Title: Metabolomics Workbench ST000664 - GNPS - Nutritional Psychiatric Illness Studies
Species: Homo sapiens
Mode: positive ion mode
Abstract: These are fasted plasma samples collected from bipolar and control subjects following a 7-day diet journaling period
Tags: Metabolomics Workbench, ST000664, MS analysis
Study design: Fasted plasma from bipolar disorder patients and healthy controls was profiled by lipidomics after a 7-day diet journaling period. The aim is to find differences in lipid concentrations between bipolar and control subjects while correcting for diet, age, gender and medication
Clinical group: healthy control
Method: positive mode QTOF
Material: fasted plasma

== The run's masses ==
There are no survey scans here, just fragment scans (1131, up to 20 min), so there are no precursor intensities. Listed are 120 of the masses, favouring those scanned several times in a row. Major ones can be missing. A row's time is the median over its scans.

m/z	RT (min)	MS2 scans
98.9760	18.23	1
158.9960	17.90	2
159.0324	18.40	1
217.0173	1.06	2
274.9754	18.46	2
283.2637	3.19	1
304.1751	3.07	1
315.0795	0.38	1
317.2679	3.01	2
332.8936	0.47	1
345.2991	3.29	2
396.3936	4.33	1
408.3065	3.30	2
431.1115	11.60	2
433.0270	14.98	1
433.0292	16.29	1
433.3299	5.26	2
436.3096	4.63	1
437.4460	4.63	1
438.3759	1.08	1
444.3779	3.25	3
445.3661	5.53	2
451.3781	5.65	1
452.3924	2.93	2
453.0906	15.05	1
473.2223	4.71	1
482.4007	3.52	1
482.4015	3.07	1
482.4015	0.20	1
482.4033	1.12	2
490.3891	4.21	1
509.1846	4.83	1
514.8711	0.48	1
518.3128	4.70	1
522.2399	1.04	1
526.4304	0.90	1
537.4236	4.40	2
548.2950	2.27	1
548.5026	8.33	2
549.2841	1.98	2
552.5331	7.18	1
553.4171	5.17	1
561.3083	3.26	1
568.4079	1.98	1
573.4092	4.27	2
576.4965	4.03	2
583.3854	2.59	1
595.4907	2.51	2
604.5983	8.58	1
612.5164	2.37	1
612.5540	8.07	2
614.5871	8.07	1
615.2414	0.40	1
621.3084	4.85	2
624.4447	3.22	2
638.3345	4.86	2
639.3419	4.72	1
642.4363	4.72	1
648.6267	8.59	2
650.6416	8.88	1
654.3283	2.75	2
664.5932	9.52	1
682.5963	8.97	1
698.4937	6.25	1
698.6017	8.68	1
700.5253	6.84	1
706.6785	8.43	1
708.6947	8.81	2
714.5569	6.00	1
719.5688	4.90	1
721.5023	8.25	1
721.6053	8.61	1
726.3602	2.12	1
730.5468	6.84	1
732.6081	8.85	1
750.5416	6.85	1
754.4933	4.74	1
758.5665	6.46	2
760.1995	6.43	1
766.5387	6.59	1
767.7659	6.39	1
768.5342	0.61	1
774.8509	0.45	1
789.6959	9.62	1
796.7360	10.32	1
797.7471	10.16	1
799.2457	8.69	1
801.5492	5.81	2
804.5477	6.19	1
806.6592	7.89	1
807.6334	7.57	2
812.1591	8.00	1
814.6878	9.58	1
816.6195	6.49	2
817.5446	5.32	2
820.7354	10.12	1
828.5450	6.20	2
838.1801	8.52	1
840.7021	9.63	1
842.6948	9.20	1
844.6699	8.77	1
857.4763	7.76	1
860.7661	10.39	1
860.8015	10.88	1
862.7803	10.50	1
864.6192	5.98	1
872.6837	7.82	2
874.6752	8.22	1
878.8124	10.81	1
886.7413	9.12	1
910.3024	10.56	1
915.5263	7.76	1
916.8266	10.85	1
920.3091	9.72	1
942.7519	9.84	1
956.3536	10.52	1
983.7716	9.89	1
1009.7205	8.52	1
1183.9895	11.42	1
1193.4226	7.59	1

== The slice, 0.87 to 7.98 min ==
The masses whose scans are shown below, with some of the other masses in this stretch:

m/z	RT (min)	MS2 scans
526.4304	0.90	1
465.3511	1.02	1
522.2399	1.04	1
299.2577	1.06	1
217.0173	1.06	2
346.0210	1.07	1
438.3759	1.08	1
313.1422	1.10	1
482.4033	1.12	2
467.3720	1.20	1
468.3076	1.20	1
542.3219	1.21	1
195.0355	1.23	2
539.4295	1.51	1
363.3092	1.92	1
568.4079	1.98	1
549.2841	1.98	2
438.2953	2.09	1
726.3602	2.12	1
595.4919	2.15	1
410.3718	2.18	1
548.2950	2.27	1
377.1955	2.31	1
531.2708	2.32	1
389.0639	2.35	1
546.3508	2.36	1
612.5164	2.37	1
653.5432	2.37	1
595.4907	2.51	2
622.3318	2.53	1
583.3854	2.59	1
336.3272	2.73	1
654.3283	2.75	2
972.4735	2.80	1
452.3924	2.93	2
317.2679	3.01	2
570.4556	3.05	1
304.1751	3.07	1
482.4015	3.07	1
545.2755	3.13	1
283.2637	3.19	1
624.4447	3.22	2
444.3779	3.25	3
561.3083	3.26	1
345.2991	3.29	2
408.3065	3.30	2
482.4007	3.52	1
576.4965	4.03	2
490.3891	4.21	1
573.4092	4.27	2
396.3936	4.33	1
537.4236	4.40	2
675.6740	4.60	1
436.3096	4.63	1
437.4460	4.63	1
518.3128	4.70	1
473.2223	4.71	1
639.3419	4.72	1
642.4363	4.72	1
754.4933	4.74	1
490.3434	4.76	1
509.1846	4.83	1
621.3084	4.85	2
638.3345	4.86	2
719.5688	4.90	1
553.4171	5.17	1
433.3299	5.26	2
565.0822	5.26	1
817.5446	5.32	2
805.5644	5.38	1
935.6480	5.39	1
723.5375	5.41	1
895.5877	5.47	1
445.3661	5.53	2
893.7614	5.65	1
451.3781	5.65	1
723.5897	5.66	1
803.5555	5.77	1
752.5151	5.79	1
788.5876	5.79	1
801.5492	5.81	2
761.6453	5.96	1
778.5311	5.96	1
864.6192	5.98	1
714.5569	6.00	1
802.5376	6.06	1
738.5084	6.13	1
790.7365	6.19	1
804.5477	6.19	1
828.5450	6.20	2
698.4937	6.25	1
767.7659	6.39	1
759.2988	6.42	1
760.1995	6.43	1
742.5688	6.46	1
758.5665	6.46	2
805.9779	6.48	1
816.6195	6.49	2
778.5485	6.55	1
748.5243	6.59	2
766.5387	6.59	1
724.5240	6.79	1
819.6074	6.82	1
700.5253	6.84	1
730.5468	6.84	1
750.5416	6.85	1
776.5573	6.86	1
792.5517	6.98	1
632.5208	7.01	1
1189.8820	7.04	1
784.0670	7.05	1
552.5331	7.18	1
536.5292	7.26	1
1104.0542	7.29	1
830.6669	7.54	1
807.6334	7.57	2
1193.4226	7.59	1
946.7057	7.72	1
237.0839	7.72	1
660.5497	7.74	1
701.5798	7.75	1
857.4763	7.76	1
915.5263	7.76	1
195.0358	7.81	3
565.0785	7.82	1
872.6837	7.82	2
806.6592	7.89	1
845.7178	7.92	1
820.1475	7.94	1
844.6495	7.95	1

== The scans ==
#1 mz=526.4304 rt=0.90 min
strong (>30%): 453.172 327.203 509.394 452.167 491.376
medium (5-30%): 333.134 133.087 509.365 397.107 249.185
Small ions: 133.087 C6H13O3+. Possible markers: 133.087 (polyethylene glycol unit).

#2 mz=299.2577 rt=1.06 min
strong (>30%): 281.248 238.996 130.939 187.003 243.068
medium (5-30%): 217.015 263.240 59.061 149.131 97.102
Ion formula probably C18H35O3+. Much of the strong signal is not assigned to this ion.

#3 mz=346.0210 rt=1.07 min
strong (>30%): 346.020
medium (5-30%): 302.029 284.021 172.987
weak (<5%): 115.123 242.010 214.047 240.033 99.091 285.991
Small ions: 115.123 C6H15N2+, 99.091 C5H11N2+.

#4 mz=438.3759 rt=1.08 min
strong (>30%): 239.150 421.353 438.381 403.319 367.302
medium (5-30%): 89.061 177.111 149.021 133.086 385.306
Likely formula C23H48O6 ([M+NH4]+, ion C23H52NO6+). Likely class: Organooxygen compounds. This scan alone may not settle the call.
Ranked candidates for C23H48O6 [M+NH4]+: 2-[2-[2-[2-(2-tridecoxyethoxy)ethoxy]ethoxy]ethoxy]ethanol, CCCCCCCCCCCCCOCCOCCOCCOCCOCCO: 0.41; other: 0.59
Peak formulas, by exact mass: 438.381: C23H52NO6+ precursor; 421.353: C23H49O6+ (loss of NH3); 239.150: C10H23O6+

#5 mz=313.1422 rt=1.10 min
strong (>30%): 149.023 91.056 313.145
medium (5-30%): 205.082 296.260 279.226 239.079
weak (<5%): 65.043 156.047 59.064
Composition C19H21O4+; not identified further. This scan alone may not settle the call.

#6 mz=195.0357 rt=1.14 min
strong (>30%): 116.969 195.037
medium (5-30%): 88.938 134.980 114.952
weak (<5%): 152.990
Likely inorganic or metal-containing ion.

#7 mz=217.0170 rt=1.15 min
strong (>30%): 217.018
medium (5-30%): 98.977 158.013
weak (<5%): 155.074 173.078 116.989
Probably not a sample metabolite as such: iron adduct ion, FeC10H11NO+.

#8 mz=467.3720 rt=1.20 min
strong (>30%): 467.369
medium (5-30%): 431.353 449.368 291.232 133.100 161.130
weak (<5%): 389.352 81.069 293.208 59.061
Losses from the precursor: 2 H2O to 431.353. Small ions: 59.061 C2H7N2+.

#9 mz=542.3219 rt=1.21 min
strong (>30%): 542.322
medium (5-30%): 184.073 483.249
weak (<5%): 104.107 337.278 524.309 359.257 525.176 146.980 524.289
Ion formula probably C28H49NO7P+. Likely class: Glycerophospholipids.
Peak formulas, by exact mass: 542.322: C28H49NO7P+ precursor; 359.257: C23H35O3+; 337.278: C24H35N+•; 184.073: C5H15NO4P+; 104.107: C5H14NO+

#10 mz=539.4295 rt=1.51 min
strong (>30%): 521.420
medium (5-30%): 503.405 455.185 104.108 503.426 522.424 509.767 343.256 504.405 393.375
Ion formula probably C32H59O6+.

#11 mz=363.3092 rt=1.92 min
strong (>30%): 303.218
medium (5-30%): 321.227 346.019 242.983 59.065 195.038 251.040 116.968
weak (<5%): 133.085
Ion formula probably C20H43O5+. This scan alone may not settle the call. Much of the strong signal is not assigned to this ion.

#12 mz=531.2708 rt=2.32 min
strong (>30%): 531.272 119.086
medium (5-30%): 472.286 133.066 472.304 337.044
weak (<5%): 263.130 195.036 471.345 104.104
Ion formula probably C33H39O6+. This ion alone may not settle the call.
Peak formulas, by exact mass: 531.272: C33H39O6+ precursor; 263.130: C15H19O4+; 133.066: C9H9O+; 119.086: C9H11+

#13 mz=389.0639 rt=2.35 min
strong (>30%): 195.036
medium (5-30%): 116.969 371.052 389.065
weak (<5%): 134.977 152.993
Possibly a dimer of the ion at 195.036. Candidate ion formulas, none certain: C19H13F3N2O2P+ 0.47.

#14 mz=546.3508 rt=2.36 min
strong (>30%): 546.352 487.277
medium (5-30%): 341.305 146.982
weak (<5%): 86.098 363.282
Probably LPC 18:0, C26H54NO7P, as [M+Na]+.

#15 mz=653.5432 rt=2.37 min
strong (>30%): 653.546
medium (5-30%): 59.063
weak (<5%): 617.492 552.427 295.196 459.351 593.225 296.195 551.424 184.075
Ion formula probably C38H73N2O6+. This ion alone may not settle the call.

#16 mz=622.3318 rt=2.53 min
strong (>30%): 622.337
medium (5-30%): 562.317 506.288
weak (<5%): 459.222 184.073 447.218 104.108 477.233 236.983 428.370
Losses from the precursor: C2H4O2 to 562.317. Small ions: 104.108 C5H14NO+. Possible markers: 104.108 (choline).

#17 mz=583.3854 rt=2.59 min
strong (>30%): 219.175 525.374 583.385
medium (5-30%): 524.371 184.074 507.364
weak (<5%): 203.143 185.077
Ion formula probably C33H51N4O5+.
Ranked candidates for C33H47N3O5 [M+NH4]+: CC(C)(C)c1cc(Cn2c(=O)[nH]c(=O)n(Cc3cc(C(C)(C)C)c(O)c(C(C)(C)C)c3)c2=O)cc(C(C)(C)C)c1O: 0.46; other: 0.54
Peak formulas, by exact mass: 583.385: C33H51N4O5+ precursor; 524.371: C31H48N4O3+•; 219.175: C15H23O+

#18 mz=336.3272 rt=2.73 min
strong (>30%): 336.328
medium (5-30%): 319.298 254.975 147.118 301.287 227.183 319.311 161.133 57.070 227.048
Composition C22H42NO+; not identified further. This scan alone may not settle the call.

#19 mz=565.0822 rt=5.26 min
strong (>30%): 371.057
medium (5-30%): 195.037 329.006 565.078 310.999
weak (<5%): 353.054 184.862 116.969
Candidate ion formulas, none certain: C16H27N2O16P2+ 0.09.

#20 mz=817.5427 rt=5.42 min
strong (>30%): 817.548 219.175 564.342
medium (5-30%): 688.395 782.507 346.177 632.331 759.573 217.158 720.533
Likely formula C48H69N3O7 ([M+NH4]+, ion C48H73N4O7+). Likely class: Benzene and substituted derivatives.
Ranked candidates for C48H69N3O7 [M+NH4]+: CC(C)(C)c1cc(Cn2c(=O)n(Cc3cc(C(C)(C)C)c(O)c(C(C)(C)C)c3)c(=O)n(C(O)c3cc(C(C)(C)C)c(O)c(C(C)(C)C)c3)c2=O)cc(C(C)(C)C)c1O (in silico): 0.12; CC(C)(C)c1cc(Cn2c(=O)n(Cc3cc(C(C)(C)C)c(O)c(C(C)(C)C)c3)c(=O)n(Cc3cc(C(C)(C)C)c(O)c(C(C)(C)CO)c3)c2=O)cc(C(C)(C)C)c1O (in silico): 0.04; other: 0.84
Peak formulas, by exact mass: 817.548: C48H73N4O7+ precursor; 720.533: C44H70N3O5+ (loss of C4H3NO2); 688.395: C40H54N3O7+; 632.331: C36H46N3O7+; 564.342: C33H46N3O5+; 346.177: C18H24N3O4+; 219.175: C15H23O+; 217.158: C15H21O+

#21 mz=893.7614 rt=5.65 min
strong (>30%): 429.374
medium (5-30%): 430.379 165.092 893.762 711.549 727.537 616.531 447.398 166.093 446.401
Ion formula probably C58H101O6+. This scan alone may not settle the call.
Peak formulas, by exact mass: 893.762: C58H101O6+ precursor; 447.398: C33H51+; 429.374: C29H49O2+; 165.092: C10H13O2+

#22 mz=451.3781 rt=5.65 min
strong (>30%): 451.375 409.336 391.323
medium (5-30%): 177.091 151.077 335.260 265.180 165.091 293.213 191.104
No annotation.

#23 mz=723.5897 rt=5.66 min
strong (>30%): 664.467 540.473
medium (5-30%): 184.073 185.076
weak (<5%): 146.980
Ion formula probably C39H82N2O7P+. The selected precursor is its M+2 isotope peak.

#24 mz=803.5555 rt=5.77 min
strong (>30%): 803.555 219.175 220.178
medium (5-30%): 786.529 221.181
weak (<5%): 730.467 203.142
Tentatively Irganox 3114, CC(C)(C)c1cc(Cn2c(=O)n(Cc3cc(C(C)(C)C)c(O)c(C(C)(C)C)c3)c(=O)n(Cc3cc(C(C)(C)C)c(O)c(C(C)(C)C)c3)c2=O)cc(C(C)(C)C)c1O (C48H69N3O6, [M+NH4]+). The selected precursor is its M+2 isotope peak.

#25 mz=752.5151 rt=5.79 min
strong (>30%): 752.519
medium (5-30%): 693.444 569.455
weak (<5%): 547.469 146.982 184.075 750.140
Composition C40H76NNaO8P+; not identified further. Likely class: Glycerophospholipids.
Peak formulas, by exact mass: 752.519: C40H76NNaO8P+ precursor; 146.982: C2H5NaO4P+

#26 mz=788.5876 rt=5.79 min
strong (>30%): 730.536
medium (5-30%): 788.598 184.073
Ion formula probably C42H83N3O8P+.
Ranked candidates for C42H82N3O8P [M+H]+: CCCCCCCCCCCCCCCC(=O)OCC(COP(=O)([O-])OCC[N+](C)(C)C)OC(=O)CCCCCCCCCCCCC1(CCCC)N=N1: 0.14; CCCCCCCCCCCCCCCCCC(=O)OCC(COP(=O)([O-])OCC[N+](C)(C)C)OC(=O)CCCCCCCCCCC1(CCCC)N=N1: 0.05; CCCCCCCCCCCCCCCCCC(=O)OCC(COP(=O)([O-])OCC[N+](C)(C)C)OC(=O)CCCCC1(CCCCCCCCCC)N=N1: 0.03; other: 0.78
Peak formulas, by exact mass: 788.598: C42H83N3O8P+ precursor; 730.536: C40H77NO8P+ (loss of C2H6N2); 184.073: C5H15NO4P+

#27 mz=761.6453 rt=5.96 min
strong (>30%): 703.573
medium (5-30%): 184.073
Probably SM 38:0;O2, C43H89N2O6P, as [M+H]+.
Peak formulas, by exact mass: 703.573: C39H80N2O6P+ (loss of C4H10); 184.073: C5H15NO4P+

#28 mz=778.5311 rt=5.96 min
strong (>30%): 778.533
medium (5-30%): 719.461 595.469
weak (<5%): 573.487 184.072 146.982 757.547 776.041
Ion formula probably C42H78NNaO8P+.
Peak formulas, by exact mass: 778.533: C42H78NNaO8P+ precursor; 719.461: C39H69NaO8P+ (loss of C3H9N); 146.982: C2H5NaO4P+

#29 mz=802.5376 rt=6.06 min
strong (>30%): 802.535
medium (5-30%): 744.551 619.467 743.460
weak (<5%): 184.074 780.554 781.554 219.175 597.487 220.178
A weak lead: PC 38:8, C46H76NO8P, [M+H]+.
Peak formulas, by exact mass: 802.535: C46H77NO8P+ precursor; 219.175: C15H23O+; 184.074: C5H15NO4P+

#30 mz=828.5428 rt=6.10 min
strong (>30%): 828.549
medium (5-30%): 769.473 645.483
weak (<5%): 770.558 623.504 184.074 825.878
Composition C46H80NNaO8P+; not identified further.

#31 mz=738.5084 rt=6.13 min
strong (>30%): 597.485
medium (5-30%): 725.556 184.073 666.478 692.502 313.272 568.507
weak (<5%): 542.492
Composition C41H73NO8P+; not identified further.

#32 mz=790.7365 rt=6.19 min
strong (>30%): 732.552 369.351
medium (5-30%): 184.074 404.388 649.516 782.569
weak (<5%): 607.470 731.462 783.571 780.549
Ion formula probably C54H96NO2+.

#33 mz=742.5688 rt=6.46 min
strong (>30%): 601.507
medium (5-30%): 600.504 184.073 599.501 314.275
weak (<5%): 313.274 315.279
Ion formula probably C42H81NO7P+. This scan alone may not settle the call.

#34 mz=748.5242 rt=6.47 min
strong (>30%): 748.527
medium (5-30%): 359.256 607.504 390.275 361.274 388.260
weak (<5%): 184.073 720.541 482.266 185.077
Composition C43H75NO7P+; not identified further. Likely class: Glycerophospholipids.
Peak formulas, by exact mass: 748.527: C43H75NO7P+ precursor; 482.266: C25H41NO6P+; 390.275: C20H41NO4P+; 388.260: C20H39NO4P+; 361.274: C23H37O3+

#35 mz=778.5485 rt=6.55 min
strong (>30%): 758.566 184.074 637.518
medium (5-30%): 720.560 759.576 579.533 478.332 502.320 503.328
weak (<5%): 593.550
Ion formula probably C43H82KNO6P+. This ion alone may not settle the call.

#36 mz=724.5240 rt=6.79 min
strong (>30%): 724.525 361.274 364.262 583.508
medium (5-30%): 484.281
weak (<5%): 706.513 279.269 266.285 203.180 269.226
A weak lead: PE O-36:5, C41H74NO7P, [M+H]+.
Peak formulas, by exact mass: 724.525: C41H75NO7P+ precursor; 583.508: C39H67O3+; 484.281: C25H43NO6P+; 364.262: C18H39NO4P+; 361.274: C23H37O3+; 279.269: C19H35O+; 269.226: C20H29+; 266.285: C18H36N+; 203.180: C15H23+

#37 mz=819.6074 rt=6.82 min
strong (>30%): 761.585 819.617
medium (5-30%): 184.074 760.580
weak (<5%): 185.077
[M+H]+ of PC O-40:7, C48H84NO7P. The selected precursor is its M+1 isotope peak.

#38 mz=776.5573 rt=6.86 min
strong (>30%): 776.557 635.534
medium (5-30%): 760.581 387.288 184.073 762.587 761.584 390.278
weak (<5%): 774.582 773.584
Composition C45H79NO7P+; not identified further. Likely class: Glycerophospholipids. This scan alone may not settle the call.
Peak formulas, by exact mass: 776.557: C45H79NO7P+ precursor; 184.073: C5H15NO4P+

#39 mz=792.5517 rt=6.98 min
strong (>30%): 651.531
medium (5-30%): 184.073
Ion formula probably C45H79NO8P+. Likely class: Glycerophospholipids.
Peak formulas, by exact mass: 184.073: C5H15NO4P+

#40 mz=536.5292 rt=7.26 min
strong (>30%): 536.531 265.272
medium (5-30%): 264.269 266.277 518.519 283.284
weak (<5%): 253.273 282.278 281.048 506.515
Ion formula probably C35H68NO2+. The selected precursor is its M+2 isotope peak.

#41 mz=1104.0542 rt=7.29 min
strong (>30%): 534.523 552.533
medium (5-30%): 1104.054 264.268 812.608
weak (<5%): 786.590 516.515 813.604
Ion formula probably C70H139N2O6+. Much of the strong signal is not assigned to this ion.

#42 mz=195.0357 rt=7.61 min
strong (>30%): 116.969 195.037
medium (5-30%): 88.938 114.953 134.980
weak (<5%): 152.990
Likely inorganic or metal-containing ion.

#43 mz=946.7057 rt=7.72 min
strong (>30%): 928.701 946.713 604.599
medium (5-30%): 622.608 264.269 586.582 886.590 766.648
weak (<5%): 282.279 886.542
Losses from the precursor: H2O to 928.701, C12H20O10 to 622.608.

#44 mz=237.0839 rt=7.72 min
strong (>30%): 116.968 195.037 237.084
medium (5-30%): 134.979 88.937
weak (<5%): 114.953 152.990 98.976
Likely inorganic or metal-containing ion.

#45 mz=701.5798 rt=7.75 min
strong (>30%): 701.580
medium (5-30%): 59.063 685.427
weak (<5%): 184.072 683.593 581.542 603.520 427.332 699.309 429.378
Ion formula probably C43H77N2O5+. This ion alone may not settle the call.

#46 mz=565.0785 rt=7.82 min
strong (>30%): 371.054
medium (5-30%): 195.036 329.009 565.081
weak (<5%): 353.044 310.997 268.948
Candidate ion formulas, none certain: C16H27N2O16P2+ 0.08.

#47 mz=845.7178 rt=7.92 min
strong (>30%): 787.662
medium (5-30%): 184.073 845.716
Ion formula probably C48H97N2O9+. This ion alone may not settle the call.

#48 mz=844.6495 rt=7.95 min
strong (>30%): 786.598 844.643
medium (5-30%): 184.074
Ion formula probably C49H92NNaO6P+. This ion alone may not settle the call. Much of the strong signal is not assigned to this ion.

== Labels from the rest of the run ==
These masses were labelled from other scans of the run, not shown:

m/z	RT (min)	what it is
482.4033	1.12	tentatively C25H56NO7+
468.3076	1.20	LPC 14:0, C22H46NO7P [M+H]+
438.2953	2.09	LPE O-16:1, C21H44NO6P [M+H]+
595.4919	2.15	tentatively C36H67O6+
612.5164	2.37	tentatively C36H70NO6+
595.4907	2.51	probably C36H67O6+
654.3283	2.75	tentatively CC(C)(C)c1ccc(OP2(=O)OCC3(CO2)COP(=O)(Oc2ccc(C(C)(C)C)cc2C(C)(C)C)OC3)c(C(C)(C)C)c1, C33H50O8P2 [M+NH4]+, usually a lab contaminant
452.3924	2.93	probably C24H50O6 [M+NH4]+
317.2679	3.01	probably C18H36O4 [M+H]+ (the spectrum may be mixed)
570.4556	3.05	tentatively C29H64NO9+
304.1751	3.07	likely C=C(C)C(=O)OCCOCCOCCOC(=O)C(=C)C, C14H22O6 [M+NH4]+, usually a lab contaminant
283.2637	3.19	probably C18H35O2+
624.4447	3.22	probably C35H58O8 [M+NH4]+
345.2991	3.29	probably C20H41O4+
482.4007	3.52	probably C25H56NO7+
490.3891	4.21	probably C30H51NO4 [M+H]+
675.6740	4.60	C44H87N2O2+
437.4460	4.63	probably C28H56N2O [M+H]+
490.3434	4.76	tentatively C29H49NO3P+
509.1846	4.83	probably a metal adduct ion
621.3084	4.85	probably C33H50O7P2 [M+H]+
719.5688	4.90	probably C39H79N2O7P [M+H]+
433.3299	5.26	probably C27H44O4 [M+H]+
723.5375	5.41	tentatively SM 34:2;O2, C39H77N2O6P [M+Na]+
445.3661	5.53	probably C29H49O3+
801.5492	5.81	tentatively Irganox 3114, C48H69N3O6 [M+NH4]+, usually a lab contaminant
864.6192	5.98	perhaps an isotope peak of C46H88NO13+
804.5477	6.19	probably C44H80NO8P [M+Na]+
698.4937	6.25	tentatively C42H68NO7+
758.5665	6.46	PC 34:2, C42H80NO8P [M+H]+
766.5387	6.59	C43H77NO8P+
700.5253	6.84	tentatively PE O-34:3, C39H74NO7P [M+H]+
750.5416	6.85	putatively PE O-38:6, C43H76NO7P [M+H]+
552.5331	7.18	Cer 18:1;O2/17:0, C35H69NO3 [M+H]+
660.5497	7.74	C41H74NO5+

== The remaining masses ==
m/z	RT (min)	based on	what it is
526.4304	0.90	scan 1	unlabelled
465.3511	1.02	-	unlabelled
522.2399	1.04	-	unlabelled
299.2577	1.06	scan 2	tentatively C18H35O3+ (the spectrum may be mixed)
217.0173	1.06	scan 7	probably an iron adduct ion
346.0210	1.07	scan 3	unlabelled
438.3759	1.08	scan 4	probably C23H48O6 [M+NH4]+
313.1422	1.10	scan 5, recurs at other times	probably C19H21O4+ (perhaps background, or a peak's tail)
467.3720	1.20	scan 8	unlabelled
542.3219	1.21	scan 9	tentatively C28H49NO7P+
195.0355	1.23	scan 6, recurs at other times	probably an inorganic or metal-containing ion (perhaps background, or a peak's tail)
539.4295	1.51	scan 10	tentatively C32H59O6+
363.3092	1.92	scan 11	tentatively C20H43O5+ (the spectrum may be mixed)
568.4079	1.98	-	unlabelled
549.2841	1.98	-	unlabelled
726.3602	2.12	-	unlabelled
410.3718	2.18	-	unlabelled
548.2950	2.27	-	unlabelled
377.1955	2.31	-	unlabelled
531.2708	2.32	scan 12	tentatively C33H39O6+
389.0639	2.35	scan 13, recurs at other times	unlabelled (perhaps background, or a peak's tail)
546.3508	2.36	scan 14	likely LPC 18:0, C26H54NO7P [M+Na]+
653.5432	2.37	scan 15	tentatively C38H73N2O6+
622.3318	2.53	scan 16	unlabelled
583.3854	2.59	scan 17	tentatively C33H51N4O5+
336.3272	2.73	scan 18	probably C22H42NO+
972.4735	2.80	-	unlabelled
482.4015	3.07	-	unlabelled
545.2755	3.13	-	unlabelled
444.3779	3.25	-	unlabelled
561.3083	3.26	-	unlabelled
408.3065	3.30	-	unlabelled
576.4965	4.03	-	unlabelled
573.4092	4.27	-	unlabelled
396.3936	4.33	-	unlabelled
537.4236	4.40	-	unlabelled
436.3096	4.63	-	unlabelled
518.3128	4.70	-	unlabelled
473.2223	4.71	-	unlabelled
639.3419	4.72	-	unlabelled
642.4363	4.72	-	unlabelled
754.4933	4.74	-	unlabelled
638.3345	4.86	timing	probably [M+NH4]+ of the molecule that gives 621.3084 (C33H50O7P2)
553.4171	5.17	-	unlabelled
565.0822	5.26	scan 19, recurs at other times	unlabelled (perhaps background, or a peak's tail)
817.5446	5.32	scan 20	probably C48H69N3O7 [M+NH4]+
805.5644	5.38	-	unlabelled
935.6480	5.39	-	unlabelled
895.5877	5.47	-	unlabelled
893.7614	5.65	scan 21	tentatively C58H101O6+
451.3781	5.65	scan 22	unlabelled
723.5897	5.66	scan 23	perhaps an isotope peak of C39H82N2O7P+
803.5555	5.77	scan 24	perhaps an isotope peak of C48H73N4O6+
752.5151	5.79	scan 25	C40H76NNaO8P+
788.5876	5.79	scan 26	tentatively C42H83N3O8P+
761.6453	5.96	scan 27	likely SM 38:0;O2, C43H89N2O6P [M+H]+
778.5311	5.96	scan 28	tentatively C42H78NNaO8P+
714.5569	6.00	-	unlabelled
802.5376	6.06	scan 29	tentatively PC 38:8, C46H76NO8P [M+H]+
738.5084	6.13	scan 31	probably C41H73NO8P+
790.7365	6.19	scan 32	tentatively C54H96NO2+
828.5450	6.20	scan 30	probably C46H80NNaO8P+
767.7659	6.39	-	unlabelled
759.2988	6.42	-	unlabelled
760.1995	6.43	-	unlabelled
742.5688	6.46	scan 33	tentatively C42H81NO7P+
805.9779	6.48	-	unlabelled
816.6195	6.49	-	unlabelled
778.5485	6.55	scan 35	tentatively C43H82KNO6P+
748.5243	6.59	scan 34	C43H75NO7P+
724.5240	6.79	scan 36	tentatively PE O-36:5, C41H74NO7P [M+H]+
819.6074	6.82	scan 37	perhaps an isotope peak of C48H85NO7P+
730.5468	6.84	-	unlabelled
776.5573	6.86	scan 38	probably C45H79NO7P+
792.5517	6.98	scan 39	tentatively C45H79NO8P+
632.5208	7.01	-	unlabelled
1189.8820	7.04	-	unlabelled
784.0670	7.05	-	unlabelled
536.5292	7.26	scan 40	perhaps an isotope peak of C35H68NO2+
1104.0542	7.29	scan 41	tentatively C70H139N2O6+ (the spectrum may be mixed)
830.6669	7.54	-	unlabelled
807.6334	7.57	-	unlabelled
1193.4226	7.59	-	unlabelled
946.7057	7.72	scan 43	unlabelled
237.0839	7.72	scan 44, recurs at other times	probably an inorganic or metal-containing ion (perhaps background, or a peak's tail)
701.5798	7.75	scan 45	tentatively C43H77N2O5+
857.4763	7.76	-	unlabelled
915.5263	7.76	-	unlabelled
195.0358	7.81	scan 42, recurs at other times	probably an inorganic or metal-containing ion (perhaps background, or a peak's tail)
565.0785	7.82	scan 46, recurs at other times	unlabelled (perhaps background, or a peak's tail)
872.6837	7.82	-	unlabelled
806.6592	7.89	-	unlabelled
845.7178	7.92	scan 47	tentatively C48H97N2O9+
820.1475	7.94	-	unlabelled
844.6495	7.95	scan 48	tentatively C49H92NNaO6P+ (the spectrum may be mixed)

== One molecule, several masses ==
- At 4.85 min, 2 masses probably come from one molecule, C33H50O7P2: 621.3084 [M+H]+ and 638.3345 [M+NH4]+.